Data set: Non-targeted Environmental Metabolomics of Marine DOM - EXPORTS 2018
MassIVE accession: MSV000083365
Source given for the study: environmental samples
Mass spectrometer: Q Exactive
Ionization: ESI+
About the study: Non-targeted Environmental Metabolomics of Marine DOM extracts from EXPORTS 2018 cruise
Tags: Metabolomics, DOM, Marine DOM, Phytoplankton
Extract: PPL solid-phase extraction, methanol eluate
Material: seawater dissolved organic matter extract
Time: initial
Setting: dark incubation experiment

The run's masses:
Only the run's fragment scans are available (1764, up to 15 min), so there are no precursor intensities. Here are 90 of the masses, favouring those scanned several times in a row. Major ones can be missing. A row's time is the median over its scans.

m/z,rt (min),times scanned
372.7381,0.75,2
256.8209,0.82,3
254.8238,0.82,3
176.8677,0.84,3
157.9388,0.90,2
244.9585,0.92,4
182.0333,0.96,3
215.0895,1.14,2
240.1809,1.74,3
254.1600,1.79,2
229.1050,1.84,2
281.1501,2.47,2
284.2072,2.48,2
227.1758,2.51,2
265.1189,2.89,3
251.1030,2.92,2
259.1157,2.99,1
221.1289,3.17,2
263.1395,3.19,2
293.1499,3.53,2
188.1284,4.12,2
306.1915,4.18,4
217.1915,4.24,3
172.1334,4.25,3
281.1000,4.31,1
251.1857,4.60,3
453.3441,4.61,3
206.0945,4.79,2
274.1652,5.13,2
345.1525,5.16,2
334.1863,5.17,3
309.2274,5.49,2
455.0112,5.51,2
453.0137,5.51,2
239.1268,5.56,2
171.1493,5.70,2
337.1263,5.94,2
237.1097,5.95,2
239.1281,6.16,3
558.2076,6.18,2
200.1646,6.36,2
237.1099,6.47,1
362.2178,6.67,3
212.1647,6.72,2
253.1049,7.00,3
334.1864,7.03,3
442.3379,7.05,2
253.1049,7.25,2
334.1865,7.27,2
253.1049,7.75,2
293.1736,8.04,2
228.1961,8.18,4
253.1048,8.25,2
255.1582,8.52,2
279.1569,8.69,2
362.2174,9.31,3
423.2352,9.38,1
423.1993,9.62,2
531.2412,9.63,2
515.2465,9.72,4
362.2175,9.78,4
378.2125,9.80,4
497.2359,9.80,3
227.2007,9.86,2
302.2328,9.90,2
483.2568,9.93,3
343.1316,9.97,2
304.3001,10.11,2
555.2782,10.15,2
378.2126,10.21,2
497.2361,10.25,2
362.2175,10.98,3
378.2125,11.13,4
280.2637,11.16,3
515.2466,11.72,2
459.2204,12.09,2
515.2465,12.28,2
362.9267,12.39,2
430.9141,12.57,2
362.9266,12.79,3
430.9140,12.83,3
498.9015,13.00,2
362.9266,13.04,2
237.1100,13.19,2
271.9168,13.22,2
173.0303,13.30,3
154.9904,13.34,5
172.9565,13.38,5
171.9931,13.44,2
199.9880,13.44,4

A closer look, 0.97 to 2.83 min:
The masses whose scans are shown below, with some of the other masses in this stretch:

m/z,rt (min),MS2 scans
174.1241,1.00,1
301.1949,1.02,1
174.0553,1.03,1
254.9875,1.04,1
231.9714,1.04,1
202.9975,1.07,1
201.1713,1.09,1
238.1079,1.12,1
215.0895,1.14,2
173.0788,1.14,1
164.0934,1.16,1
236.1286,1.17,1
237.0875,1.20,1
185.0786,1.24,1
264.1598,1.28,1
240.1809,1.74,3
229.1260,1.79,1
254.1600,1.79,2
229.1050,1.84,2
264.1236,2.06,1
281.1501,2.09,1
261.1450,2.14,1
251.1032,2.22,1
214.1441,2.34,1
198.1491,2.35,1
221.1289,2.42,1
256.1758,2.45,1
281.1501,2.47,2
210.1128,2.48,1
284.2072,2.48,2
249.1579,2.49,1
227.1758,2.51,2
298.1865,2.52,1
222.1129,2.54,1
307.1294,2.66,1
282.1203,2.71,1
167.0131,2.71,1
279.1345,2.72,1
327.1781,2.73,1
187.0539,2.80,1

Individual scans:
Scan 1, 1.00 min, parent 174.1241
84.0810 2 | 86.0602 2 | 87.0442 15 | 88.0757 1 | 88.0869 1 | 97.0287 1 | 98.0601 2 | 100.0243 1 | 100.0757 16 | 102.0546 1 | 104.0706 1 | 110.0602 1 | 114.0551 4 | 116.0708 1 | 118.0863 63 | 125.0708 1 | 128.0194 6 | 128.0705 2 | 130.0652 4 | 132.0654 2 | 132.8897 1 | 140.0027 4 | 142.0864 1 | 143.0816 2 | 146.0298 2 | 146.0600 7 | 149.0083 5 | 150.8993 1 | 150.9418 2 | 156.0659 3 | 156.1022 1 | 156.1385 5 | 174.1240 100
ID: C7H16N3O2+; most likely C7H15N3O2 as [M+H]+. No structure assigned.
Assigned peaks:
m/z 87.0442 C4H7O2+ (loss of C3H9N3)
m/z 100.0757 C5H10NO+ (loss of C2H6N2O)
m/z 114.0551 C5H8NO2+ (loss of C2H8N2)
m/z 118.0863 C5H12NO2+ (loss of C2H4N2)
m/z 174.1240 C7H16N3O2+ precursor

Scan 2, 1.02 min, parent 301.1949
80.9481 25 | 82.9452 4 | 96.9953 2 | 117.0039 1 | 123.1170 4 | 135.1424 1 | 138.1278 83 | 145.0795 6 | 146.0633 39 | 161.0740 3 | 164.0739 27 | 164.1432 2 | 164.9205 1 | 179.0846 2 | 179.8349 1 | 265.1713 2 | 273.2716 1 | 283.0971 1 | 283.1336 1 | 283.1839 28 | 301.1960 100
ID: C15H29N2O2S+; most likely C15H28N2O2S as [M+H]+. No structure assigned.
Assigned peaks:
m/z 123.1170 C9H15+ (loss of C6H14N2O2S)
m/z 138.1278 C9H16N+ (loss of C6H13NO2S)
m/z 145.0795 C6H13N2S+ (loss of C9H16O2)
m/z 146.0633 C6H12NOS+ (loss of C9H17NO)
m/z 164.0739 C6H14NO2S+ (loss of C9H15N)
m/z 283.1839 C15H27N2OS+ (loss of H2O)
m/z 301.1960 C15H29N2O2S+ precursor

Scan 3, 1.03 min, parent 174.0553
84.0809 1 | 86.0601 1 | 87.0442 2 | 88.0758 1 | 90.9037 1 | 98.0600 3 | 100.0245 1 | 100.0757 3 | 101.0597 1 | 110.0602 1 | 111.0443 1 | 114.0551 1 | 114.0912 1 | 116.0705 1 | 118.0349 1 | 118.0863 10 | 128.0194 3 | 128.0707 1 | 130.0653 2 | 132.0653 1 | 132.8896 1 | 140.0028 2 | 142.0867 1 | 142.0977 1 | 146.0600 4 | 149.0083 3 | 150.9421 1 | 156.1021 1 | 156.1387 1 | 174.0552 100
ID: Ion formula probably C10H8NO2+.

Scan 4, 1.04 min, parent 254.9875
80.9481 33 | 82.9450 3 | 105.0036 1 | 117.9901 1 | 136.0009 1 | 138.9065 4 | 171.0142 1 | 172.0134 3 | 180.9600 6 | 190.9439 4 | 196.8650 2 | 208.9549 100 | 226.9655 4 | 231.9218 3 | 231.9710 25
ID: Reads as inorganic or metal-containing ion.

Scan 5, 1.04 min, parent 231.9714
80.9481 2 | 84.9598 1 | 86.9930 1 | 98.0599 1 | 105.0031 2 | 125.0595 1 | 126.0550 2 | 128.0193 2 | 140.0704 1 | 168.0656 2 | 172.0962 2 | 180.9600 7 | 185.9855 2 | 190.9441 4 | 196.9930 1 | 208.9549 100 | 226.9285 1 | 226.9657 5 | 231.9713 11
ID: Reads as inorganic or metal-containing ion.

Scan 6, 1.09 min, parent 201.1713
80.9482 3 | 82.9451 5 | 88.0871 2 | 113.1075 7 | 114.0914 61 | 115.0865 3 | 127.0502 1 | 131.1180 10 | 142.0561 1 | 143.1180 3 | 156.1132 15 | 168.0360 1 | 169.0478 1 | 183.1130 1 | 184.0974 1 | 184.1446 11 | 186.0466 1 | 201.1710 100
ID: C9H21N4O+; most likely C9H20N4O as [M+H]+. No structure assigned.
Assigned peaks:
m/z 113.1075 C6H13N2+ (loss of C3H8N2O)
m/z 114.0914 C6H12NO+ (loss of C3H9N3)
m/z 115.0865 C5H11N2O+ (loss of C4H10N2)
m/z 131.1180 C6H15N2O+ (loss of C3H6N2)
m/z 143.1180 C7H15N2O+ (loss of C2H6N2)
m/z 156.1132 C7H14N3O+ (loss of C2H7N)
m/z 184.1446 C9H18N3O+ (loss of NH3)
m/z 201.1710 C9H21N4O+ precursor

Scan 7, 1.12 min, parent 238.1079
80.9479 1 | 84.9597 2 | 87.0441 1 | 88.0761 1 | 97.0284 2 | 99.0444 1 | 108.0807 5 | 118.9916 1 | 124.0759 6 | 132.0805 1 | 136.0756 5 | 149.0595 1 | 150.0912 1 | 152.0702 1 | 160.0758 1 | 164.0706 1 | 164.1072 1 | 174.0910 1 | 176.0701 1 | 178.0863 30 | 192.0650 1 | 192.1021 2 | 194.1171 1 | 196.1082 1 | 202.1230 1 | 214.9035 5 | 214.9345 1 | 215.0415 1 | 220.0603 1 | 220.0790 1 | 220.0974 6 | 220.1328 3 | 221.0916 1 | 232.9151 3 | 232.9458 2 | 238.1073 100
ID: C12H16NO4+; most likely C12H15NO4 as [M+H]+. No structure assigned.
Assigned peaks:
m/z 88.0761 C4H10NO+ (loss of C8H6O3)
m/z 97.0284 C5H5O2+ (loss of C7H11NO2)
m/z 108.0807 C7H10N+ (loss of C5H6O4)
m/z 124.0759 C7H10NO+ (loss of C5H6O3)
m/z 136.0756 C8H10NO+ (loss of C4H6O3)
m/z 164.0706 C9H10NO2+ (loss of C3H6O2)
m/z 178.0863 C10H12NO2+ (loss of C2H4O2)
m/z 192.1021 C11H14NO2+ (loss of CH2O2)
m/z 220.0974 C12H14NO3+ (loss of H2O)
m/z 238.1073 C12H16NO4+ precursor

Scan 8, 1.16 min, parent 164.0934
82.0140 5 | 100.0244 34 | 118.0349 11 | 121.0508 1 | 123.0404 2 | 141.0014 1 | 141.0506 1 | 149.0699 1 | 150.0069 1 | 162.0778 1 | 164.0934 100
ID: Composition C7H10N5+; not identified further.

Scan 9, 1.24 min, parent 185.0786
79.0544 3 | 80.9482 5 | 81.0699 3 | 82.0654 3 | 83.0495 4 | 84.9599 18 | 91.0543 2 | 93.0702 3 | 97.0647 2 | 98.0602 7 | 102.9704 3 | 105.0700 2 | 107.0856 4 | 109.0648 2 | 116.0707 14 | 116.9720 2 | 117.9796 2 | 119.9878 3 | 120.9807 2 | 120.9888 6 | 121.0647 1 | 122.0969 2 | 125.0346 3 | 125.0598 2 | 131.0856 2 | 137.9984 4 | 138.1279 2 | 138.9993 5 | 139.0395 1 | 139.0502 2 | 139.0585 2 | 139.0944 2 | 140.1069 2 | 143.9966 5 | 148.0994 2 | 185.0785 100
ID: Ion formula probably C7H14NaO4+. The call may need more than this one scan.

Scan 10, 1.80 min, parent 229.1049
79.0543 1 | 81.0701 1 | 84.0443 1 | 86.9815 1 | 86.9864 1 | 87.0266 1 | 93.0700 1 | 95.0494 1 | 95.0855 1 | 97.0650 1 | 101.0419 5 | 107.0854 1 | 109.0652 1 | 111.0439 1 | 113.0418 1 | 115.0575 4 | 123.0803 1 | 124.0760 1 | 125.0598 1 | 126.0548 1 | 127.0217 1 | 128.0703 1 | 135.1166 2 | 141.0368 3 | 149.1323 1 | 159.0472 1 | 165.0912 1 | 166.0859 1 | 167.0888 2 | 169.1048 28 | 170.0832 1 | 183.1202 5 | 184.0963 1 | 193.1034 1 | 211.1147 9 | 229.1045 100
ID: Unassigned.

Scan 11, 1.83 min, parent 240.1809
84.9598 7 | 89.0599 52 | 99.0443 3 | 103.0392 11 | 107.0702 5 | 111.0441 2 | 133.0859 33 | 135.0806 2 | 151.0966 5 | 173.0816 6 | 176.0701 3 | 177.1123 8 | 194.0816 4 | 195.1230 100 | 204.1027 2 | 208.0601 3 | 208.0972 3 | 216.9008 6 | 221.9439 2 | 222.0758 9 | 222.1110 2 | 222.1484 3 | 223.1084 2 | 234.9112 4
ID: C10H26NO5+; most likely C10H22O5 as [M+NH4]+. No structure assigned. Likely class: Organooxygen compounds.
Possible structures for C10H22O5 [M+NH4]+ (probability):
3,6,9,12-Tetraoxatetradecan-1-ol, CCOCCOCCOCCOCCO: 43%
something else: 57%
Assigned peaks:
m/z 89.0599 C4H9O2+
m/z 103.0392 C4H7O3+
m/z 107.0702 C4H11O3+ (loss of C6H15NO2)
m/z 151.0966 C6H15O4+ (loss of C4H11NO)
m/z 177.1123 C8H17O4+
m/z 195.1230 C8H19O5+ (loss of C2H7N)

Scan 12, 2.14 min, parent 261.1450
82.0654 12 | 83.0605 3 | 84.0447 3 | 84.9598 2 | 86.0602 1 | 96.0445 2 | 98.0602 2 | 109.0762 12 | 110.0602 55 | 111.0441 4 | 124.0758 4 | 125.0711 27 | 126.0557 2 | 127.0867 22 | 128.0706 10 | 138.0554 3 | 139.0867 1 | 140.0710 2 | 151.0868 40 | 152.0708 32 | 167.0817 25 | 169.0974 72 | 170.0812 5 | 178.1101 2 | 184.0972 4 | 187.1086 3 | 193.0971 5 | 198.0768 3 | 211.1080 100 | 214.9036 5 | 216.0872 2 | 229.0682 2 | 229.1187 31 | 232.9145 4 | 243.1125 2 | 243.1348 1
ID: C11H21N2O5+; most likely C11H20N2O5 as [M+H]+. No structure assigned. Likely class: Organooxygen compounds.
Assigned peaks:
m/z 82.0654 C5H8N+ (loss of C6H13NO5)
m/z 109.0762 C6H9N2+ (loss of C5H12O5)
m/z 110.0602 C6H8NO+ (loss of C5H13NO4)
m/z 125.0711 C6H9N2O+ (loss of C5H12O4)
m/z 127.0867 C6H11N2O+ (loss of C5H10O4)
m/z 128.0706 C6H10NO2+ (loss of C5H11NO3)
m/z 151.0868 C8H11N2O+
m/z 152.0708 C8H10NO2+
m/z 167.0817 C8H11N2O2+
m/z 169.0974 C8H13N2O2+ (loss of C3H8O3)
m/z 170.0812 C8H12NO3+ (loss of C3H9NO2)
m/z 193.0971 C10H13N2O2+
m/z 211.1080 C10H15N2O3+
m/z 229.1187 C10H17N2O4+ (loss of CH4O)

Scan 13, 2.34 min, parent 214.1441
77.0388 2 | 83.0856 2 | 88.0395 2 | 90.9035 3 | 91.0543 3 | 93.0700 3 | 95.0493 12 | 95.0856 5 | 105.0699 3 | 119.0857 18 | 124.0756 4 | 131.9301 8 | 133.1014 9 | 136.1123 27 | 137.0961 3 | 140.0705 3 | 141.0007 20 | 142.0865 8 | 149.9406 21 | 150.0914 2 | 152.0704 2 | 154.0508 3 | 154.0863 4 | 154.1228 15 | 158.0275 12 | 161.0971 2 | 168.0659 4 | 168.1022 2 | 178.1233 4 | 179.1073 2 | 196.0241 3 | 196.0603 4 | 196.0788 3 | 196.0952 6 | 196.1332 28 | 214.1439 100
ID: C11H20NO3+; most likely C11H19NO3 as [M+H]+. No structure assigned.
Assigned peaks:
m/z 77.0388 C6H5+
m/z 83.0856 C6H11+ (loss of C5H9NO3)
m/z 88.0395 C3H6NO2+ (loss of C8H14O)
m/z 91.0543 C7H7+
m/z 93.0700 C7H9+ (loss of C4H11NO3)
m/z 95.0493 C6H7O+ (loss of C5H13NO2)
m/z 95.0856 C7H11+ (loss of C4H9NO3)
m/z 105.0699 C8H9+
m/z 119.0857 C9H11+
m/z 124.0756 C7H10NO+ (loss of C4H10O2)
m/z 133.1014 C10H13+
m/z 136.1123 C9H14N+ (loss of C2H6O3)
m/z 137.0961 C9H13O+ (loss of C2H7NO2)
m/z 140.0705 C7H10NO2+ (loss of C4H10O)
m/z 142.0865 C7H12NO2+ (loss of C4H8O)
m/z 150.0914 C9H12NO+
m/z 152.0704 C8H10NO2+
m/z 154.0863 C8H12NO2+ (loss of C3H8O)
m/z 154.1228 C9H16NO+ (loss of C2H4O2)
m/z 161.0971 C11H13O+ (loss of 2 H2O + NH3)
m/z 168.1022 C9H14NO2+ (loss of C2H6O)
m/z 178.1233 C11H16NO+ (loss of 2 H2O)
m/z 179.1073 C11H15O2+ (loss of H2O + NH3)
m/z 196.1332 C11H18NO2+ (loss of H2O)
m/z 214.1439 C11H20NO3+ precursor

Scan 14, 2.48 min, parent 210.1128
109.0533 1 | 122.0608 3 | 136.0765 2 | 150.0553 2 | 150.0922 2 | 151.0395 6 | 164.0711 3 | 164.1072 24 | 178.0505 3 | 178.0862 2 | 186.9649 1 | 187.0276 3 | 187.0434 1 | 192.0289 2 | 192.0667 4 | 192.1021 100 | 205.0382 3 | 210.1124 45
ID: C11H16NO3+; most likely C11H15NO3 as [M+H]+. No structure assigned.
Assigned peaks:
m/z 151.0395 C8H7O3+ (loss of C3H9N)
m/z 164.1072 C10H14NO+ (loss of CH2O2)
m/z 192.1021 C11H14NO2+ (loss of H2O)
m/z 210.1124 C11H16NO3+ precursor

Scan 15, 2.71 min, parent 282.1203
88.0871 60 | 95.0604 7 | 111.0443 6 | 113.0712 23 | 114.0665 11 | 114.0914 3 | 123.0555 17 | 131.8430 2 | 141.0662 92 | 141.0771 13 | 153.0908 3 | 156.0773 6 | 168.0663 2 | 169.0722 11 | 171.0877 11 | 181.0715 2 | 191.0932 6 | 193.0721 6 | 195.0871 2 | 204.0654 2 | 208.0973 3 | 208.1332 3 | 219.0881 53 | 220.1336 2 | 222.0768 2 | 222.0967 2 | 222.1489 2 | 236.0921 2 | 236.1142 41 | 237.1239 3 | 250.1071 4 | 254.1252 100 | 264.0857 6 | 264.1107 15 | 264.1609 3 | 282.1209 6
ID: Composition C11H16N5O4+; not identified further.
Assigned peaks:
m/z 88.0871 C3H10N3+ (loss of C8H6N2O4)
m/z 95.0604 C5H7N2+ (loss of C6H9N3O4)
m/z 111.0443 C6H7O2+ (loss of C5H9N5O2)
m/z 113.0712 C5H9N2O+ (loss of C6H7N3O3)
m/z 114.0665 C4H8N3O+ (loss of C7H8N2O3)
m/z 123.0555 C6H7N2O+ (loss of C5H9N3O3)
m/z 141.0662 C6H9N2O2+ (loss of C5H7N3O2)
m/z 141.0771 C5H9N4O+ (loss of C6H7NO3)
m/z 156.0773 C6H10N3O2+ (loss of C5H6N2O2)
m/z 169.0722 C6H9N4O2+ (loss of C5H7NO2)
m/z 171.0877 C6H11N4O2+ (loss of C5H5NO2)
m/z 191.0932 C9H11N4O+ (loss of C2H5NO3)
m/z 193.0721 C8H9N4O2+ (loss of C3H7NO2)
m/z 219.0881 C10H11N4O2+ (loss of CH5NO2)
m/z 236.1142 C10H14N5O2+ (loss of CH2O2)
m/z 254.1252 C10H16N5O3+ (loss of CO)
m/z 282.1209 C11H16N5O4+ precursor

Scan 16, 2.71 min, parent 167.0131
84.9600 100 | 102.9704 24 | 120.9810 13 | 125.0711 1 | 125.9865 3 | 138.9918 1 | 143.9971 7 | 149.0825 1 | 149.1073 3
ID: Reads as inorganic or metal-containing ion.

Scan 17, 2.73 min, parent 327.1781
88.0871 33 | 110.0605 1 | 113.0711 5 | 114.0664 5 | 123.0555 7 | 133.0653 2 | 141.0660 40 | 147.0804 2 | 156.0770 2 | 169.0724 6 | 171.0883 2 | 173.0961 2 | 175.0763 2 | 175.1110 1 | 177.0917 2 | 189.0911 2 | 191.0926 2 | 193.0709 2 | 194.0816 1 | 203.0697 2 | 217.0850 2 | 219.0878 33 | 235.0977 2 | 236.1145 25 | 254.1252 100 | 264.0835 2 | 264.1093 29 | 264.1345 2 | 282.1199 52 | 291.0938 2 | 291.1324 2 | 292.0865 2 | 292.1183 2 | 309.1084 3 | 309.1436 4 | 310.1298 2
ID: Precursor loses C2H7N to 282.1199, C3H9NO2 to 236.1145. Fragments with one fitting formula: 169.0724 C6H9N4O2+, 141.0660 C6H9N2O2+, 123.0555 C6H7N2O+, 114.0664 C4H8N3O+, 113.0711 C5H9N2O+, 88.0871 C3H10N3+. Formula candidates: C13H23N6O4+, score 0.30.

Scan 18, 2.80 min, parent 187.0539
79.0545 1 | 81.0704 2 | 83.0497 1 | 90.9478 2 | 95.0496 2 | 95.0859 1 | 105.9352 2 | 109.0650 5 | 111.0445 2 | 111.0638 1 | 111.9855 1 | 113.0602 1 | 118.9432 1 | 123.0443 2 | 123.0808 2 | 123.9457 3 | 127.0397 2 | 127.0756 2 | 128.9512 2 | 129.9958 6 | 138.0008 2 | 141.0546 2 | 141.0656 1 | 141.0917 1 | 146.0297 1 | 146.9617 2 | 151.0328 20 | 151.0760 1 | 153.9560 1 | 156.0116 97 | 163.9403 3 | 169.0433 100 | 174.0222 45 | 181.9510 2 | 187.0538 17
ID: C7H11N2O2S+; most likely C7H10N2O2S as [M+H]+. No structure assigned. Likely class: Azoles.
Possible structures for C7H10N2O2S [M+H]+ (probability):
2-(1-hydroxyethyl)-N-methyl-1,3-thiazole-4-carboxamide, CNC(=O)c1csc(C(C)O)n1: 47%
something else: 53%
Assigned peaks:
m/z 109.0650 C7H9O+ (loss of H2N2OS)
m/z 129.9958 C4H4NO2S+ (loss of C3H7N)
m/z 151.0328 C7H7N2S+ (loss of 2 H2O)
m/z 156.0116 C6H6NO2S+ (loss of CH5N)
m/z 169.0433 C7H9N2OS+ (loss of H2O)
m/z 187.0538 C7H11N2O2S+ precursor

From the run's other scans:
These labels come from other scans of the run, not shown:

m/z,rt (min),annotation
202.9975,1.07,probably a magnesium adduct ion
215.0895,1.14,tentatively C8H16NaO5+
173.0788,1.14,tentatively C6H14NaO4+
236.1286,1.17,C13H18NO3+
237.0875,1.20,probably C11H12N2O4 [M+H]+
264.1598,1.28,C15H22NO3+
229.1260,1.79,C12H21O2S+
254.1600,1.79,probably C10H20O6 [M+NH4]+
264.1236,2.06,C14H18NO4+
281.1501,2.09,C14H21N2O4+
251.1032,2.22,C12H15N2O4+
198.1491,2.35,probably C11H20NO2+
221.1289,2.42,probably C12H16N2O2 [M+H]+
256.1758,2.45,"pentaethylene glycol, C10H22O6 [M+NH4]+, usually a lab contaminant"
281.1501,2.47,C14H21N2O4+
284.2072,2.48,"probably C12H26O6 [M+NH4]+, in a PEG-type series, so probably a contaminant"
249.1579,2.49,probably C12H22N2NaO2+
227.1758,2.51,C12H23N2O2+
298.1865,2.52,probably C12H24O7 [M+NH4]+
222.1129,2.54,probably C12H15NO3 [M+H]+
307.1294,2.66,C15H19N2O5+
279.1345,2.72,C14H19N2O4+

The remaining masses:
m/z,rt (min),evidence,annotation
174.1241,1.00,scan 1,probably C7H15N3O2 [M+H]+
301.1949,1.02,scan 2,probably C15H28N2O2S [M+H]+
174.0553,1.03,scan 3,tentatively C10H8NO2+
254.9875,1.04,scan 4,probably an inorganic or metal-containing ion
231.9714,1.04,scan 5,probably an inorganic or metal-containing ion
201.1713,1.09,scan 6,probably C9H20N4O [M+H]+
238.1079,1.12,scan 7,probably C12H15NO4 [M+H]+
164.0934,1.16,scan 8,probably C7H10N5+
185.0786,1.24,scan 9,tentatively C7H14NaO4+
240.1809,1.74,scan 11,probably C10H22O5 [M+NH4]+
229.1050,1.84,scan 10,unlabelled
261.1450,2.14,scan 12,probably C11H20N2O5 [M+H]+
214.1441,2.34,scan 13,probably C11H19NO3 [M+H]+
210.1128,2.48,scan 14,probably C11H15NO3 [M+H]+
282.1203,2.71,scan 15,C11H16N5O4+
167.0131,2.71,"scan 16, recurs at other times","probably an inorganic or metal-containing ion (perhaps background, or a peak's tail)"
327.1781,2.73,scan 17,unlabelled
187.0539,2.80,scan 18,probably C7H10N2O2S [M+H]+